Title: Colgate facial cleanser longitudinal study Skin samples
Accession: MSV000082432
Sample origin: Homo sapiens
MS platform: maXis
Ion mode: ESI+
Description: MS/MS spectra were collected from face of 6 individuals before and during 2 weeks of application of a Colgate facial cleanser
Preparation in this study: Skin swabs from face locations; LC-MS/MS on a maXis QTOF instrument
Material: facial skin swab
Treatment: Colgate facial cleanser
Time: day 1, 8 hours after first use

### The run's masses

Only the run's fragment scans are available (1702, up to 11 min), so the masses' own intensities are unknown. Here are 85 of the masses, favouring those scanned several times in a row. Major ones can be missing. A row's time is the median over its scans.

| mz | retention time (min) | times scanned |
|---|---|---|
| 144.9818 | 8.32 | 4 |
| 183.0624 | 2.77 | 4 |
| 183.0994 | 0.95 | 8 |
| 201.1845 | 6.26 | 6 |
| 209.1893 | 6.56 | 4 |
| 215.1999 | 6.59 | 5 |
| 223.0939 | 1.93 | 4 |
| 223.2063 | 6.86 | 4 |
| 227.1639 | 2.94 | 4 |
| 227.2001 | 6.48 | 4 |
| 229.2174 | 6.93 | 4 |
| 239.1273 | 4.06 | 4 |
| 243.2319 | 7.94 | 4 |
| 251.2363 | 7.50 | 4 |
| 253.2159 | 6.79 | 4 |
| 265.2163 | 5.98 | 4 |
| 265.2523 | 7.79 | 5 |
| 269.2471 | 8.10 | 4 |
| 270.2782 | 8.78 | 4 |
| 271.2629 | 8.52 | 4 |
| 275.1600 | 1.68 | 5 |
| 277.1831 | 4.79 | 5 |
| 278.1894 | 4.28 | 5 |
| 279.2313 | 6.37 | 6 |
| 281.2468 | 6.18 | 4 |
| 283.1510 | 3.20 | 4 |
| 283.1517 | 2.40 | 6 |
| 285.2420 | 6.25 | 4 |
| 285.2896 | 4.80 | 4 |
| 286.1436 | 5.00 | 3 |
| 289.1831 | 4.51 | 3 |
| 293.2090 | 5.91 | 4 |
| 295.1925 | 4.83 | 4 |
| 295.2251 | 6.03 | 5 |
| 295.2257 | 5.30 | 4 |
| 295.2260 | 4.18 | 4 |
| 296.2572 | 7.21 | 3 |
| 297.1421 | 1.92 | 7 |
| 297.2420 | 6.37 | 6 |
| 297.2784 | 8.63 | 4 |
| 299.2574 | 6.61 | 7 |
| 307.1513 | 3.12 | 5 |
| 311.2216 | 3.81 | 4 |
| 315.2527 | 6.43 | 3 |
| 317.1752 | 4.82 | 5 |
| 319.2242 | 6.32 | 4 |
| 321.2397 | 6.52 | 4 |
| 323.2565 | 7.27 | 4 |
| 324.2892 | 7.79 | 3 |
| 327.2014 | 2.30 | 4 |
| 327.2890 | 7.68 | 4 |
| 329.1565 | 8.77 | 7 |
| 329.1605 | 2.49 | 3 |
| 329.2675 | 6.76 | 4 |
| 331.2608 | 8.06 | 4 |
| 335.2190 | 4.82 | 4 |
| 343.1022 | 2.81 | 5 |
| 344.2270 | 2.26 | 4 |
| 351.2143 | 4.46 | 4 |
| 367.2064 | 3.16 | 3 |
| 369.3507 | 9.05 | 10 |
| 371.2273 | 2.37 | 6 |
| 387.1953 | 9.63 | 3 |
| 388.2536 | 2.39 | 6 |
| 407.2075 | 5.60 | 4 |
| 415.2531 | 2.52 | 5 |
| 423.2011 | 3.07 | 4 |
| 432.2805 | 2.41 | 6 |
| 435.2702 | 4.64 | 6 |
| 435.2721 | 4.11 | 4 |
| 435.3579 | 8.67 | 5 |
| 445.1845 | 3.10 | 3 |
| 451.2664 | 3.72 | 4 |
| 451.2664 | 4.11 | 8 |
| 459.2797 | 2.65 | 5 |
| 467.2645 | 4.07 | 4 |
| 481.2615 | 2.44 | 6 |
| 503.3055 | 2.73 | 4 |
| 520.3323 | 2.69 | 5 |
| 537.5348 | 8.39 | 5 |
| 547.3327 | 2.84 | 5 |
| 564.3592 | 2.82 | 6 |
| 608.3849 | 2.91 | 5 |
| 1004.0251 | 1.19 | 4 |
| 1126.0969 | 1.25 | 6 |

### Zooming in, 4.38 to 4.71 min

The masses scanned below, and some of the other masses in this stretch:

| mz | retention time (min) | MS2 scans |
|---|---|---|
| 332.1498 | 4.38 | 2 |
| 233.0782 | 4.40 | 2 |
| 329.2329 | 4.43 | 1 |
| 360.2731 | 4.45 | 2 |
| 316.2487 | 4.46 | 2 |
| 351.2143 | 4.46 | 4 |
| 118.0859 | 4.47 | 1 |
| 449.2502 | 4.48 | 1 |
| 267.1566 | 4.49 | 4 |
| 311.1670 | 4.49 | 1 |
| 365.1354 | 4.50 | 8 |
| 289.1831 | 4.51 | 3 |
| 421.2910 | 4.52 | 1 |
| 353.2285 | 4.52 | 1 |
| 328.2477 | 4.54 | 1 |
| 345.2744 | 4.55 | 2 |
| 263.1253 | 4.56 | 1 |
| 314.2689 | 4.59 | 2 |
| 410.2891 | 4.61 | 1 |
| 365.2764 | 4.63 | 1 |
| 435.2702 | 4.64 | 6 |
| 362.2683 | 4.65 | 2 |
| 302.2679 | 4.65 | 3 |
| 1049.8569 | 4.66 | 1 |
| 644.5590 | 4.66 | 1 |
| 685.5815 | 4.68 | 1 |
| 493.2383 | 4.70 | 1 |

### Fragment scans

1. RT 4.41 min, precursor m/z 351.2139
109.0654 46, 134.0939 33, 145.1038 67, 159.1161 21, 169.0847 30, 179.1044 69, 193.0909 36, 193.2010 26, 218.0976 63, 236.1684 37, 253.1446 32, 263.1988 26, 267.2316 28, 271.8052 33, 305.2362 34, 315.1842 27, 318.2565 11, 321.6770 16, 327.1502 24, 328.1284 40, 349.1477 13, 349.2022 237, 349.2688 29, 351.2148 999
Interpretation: Tentative composition C20H31O5+. This scan alone may not settle the call.

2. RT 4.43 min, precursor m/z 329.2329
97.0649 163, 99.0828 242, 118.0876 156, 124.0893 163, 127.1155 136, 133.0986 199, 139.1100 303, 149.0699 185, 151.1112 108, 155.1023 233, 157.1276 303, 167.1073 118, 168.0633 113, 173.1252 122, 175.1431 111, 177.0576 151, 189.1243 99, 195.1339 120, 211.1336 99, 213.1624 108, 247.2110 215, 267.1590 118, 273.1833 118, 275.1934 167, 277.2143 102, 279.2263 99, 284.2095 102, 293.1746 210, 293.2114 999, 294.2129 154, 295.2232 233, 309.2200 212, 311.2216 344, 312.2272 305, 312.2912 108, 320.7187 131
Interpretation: Precursor loses H2O to 311.2216, 2 H2O to 293.2114. Tentative composition C18H33O5+. Much of the strong signal is not assigned to this ion.

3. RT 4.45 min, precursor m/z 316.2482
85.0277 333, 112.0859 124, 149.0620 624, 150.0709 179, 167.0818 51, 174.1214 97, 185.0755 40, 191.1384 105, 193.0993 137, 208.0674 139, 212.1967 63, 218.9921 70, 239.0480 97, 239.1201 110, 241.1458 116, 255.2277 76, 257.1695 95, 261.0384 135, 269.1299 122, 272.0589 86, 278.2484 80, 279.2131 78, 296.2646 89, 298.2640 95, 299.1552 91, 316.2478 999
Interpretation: Tentative composition C17H34NO4+. Much of the strong signal is not assigned to this ion.

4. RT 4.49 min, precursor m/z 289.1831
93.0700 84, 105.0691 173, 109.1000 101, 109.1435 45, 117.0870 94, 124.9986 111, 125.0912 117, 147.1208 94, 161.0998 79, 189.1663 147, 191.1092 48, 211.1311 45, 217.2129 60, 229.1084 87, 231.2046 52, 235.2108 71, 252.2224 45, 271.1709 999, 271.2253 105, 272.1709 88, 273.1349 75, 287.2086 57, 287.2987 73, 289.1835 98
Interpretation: C15H29O3S+; most likely C15H28O3S as [M+H]+. No structure assigned. This scan alone may not settle the call.

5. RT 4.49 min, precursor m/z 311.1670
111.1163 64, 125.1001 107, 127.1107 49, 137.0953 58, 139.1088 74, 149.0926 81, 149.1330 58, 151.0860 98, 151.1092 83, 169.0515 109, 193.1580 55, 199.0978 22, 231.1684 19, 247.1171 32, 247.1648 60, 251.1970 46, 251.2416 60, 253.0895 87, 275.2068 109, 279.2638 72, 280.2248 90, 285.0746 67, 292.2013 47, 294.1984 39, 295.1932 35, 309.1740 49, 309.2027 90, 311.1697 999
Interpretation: Elutes with scan 4, and together they fit one molecule, C15H28O3S, as [M+H]+ there and [M+Na]+ here. From this scan alone: Low-mass fragments fit 149.1330 C11H17+, 111.1163 C8H15+. No formula scored well. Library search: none.

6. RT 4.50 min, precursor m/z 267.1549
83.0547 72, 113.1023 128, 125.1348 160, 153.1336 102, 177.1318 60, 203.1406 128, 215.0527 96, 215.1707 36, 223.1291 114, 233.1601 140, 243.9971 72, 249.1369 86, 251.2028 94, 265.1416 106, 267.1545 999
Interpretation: Precursor loses CH2O2 + H2O to 203.1406. Tentative composition C13H24NaO4+. This scan alone may not settle the call.

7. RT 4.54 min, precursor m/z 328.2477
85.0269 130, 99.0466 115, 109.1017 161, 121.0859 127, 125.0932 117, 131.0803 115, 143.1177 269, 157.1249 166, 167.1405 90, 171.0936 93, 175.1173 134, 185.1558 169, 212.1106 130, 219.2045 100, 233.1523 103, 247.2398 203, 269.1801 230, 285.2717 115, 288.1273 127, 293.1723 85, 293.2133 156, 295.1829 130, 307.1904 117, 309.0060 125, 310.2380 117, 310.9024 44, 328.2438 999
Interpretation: Precursor loses H2O to 310.2380. Low-mass fragments fit 121.0859 C5H13O3+, 109.1017 C8H13+. No formula scored well. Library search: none.

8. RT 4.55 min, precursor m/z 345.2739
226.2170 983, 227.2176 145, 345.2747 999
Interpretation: [M+H]+ of C18H36N2O4; a weak lead is CCCCCCCCCCCC(=O)NCCN(CCO)CC(=O)O or something close to it.

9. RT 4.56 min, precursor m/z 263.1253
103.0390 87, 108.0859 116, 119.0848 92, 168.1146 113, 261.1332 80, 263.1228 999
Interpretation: Tentative composition C13H20NaO4+. This scan alone may not settle the call.

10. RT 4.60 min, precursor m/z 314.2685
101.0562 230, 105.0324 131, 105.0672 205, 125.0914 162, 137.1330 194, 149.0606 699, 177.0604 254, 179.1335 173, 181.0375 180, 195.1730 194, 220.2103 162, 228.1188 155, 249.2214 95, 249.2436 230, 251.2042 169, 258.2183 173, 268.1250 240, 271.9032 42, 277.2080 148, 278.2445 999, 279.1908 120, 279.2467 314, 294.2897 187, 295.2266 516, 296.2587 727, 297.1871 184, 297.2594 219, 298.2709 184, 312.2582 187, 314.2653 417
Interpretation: Precursor loses H2O to 296.2587. C18H36NO3+; most likely C18H35NO3 as [M+H]+. No structure assigned.

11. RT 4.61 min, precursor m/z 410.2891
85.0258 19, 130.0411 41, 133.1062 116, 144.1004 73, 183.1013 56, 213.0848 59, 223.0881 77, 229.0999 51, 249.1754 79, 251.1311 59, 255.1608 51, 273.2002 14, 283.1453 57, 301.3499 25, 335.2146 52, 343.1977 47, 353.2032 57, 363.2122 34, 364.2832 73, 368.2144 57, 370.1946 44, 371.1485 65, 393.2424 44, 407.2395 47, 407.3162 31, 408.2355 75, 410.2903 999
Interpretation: Precursor loses CH2O2 to 364.2832. Tentative composition C23H40NO5+.

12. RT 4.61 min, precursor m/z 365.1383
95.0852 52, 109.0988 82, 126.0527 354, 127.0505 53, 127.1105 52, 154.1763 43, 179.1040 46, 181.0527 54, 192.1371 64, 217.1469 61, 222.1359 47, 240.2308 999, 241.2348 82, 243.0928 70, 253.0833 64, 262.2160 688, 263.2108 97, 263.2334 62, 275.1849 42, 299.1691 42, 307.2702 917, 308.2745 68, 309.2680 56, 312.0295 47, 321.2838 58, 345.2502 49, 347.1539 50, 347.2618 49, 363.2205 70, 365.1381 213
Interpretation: Tentative composition C20H22NaO5+. Another ion of the same compound would help confirm this.

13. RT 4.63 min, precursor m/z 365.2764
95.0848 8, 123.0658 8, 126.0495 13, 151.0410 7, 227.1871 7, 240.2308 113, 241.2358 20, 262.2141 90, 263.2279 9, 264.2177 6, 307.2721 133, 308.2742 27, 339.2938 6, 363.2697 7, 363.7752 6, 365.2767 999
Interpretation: Assigned product ions: 262.2141 C15H29NNaO+, 240.2308 C15H30NO+, 95.0848 C7H11+. Lauramidopropyl betaine, CCCCCCCCCCCC(=O)NCCC[N+](C)(C)CC(=O)[O-] or a close isomer (C19H38N2O3, [M+Na]+).

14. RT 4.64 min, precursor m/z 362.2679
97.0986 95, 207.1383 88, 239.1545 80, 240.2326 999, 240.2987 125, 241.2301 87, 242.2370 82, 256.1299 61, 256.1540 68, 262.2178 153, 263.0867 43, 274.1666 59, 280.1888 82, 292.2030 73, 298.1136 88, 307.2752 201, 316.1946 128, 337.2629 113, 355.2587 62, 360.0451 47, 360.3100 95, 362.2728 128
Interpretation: C22H36NO3+; most likely C22H35NO3 as [M+H]+. No structure assigned.

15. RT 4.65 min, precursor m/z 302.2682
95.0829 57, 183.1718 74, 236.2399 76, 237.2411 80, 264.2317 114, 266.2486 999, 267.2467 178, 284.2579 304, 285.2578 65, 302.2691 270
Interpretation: Precursor loses H2O to 284.2579, 2 H2O to 266.2486. Tentative composition C17H36NO3+. This scan alone may not settle the call.

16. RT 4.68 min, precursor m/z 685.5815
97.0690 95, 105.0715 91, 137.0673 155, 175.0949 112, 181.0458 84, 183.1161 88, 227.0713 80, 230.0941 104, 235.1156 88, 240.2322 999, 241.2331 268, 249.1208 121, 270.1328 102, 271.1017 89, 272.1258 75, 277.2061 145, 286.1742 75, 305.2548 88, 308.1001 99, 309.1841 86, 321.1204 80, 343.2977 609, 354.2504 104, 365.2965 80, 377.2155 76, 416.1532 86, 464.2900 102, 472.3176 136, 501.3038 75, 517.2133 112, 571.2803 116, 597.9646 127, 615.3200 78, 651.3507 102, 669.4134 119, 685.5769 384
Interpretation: Elutes with scan 13, and the two masses fit one molecule, C19H38N2O3, as [M+Na]+ there and [2M+H]+ here. [2M+H]+ of C19H38N2O3; probably Lauramidopropyl betaine, CCCCCCCCCCCC(=O)NCCC[N+](C)(C)CC(=O)[O-] or a near isomer. Another ion of the same compound would help confirm this.

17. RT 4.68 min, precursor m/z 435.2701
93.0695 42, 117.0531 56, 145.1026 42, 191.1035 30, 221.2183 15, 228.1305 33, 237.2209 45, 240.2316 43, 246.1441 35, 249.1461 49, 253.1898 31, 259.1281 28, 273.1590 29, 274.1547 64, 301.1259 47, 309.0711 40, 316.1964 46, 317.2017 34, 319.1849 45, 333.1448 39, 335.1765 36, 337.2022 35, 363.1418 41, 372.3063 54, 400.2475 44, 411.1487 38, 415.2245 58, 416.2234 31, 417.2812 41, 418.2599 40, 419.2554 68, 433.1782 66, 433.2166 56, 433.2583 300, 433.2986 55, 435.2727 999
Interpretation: Tentative composition C25H39O6+. This scan alone may not settle the call.

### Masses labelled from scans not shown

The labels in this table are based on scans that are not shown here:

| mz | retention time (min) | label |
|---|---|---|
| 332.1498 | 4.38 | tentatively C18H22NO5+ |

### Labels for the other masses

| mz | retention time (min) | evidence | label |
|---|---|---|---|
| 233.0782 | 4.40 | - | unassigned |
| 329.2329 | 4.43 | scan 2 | tentatively C18H33O5+ (the spectrum may be mixed) |
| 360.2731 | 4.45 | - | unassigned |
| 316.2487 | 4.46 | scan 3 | tentatively C17H34NO4+ (the spectrum may be mixed) |
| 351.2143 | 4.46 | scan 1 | tentatively C20H31O5+ |
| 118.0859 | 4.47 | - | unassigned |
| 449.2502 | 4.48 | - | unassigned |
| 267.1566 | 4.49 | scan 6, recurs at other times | tentatively C13H24NaO4+ (perhaps background, or a peak's tail) |
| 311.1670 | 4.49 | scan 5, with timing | probably [M+Na]+ of the molecule that gives 289.1831 (C15H28O3S) |
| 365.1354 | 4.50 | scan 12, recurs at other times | tentatively C20H22NaO5+ (perhaps background, or a peak's tail) |
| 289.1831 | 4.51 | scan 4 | probably C15H28O3S [M+H]+ |
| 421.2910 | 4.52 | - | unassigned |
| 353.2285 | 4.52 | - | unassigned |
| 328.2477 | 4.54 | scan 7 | unassigned |
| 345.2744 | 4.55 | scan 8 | tentatively CCCCCCCCCCCC(=O)NCCN(CCO)CC(=O)O or an isomer, C18H36N2O4 [M+H]+, usually a lab contaminant |
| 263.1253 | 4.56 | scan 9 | tentatively C13H20NaO4+ |
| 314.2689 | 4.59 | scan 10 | probably C18H35NO3 [M+H]+ |
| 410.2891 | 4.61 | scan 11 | tentatively C23H40NO5+ |
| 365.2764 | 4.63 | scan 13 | Lauramidopropyl betaine or an isomer, C19H38N2O3 [M+Na]+, usually a lab contaminant |
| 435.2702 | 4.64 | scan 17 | tentatively C25H39O6+ |
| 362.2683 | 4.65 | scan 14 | probably C22H35NO3 [M+H]+ |
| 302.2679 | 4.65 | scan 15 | tentatively C17H36NO3+ |
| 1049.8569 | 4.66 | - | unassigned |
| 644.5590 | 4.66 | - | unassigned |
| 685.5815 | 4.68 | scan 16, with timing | probably [2M+H]+ of the molecule that gives 365.2764 (Lauramidopropyl betaine or an isomer), usually a lab contaminant |
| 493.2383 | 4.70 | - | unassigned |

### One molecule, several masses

- At 4.51 min, 2 masses probably come from one molecule, C15H28O3S: 289.1831 [M+H]+ and 311.1670 [M+Na]+.
- At 4.63 min, 2 masses probably come from one molecule, Lauramidopropyl betaine or an isomer (C19H38N2O3), usually a lab contaminant: 365.2764 [M+Na]+ and 685.5815 [2M+H]+.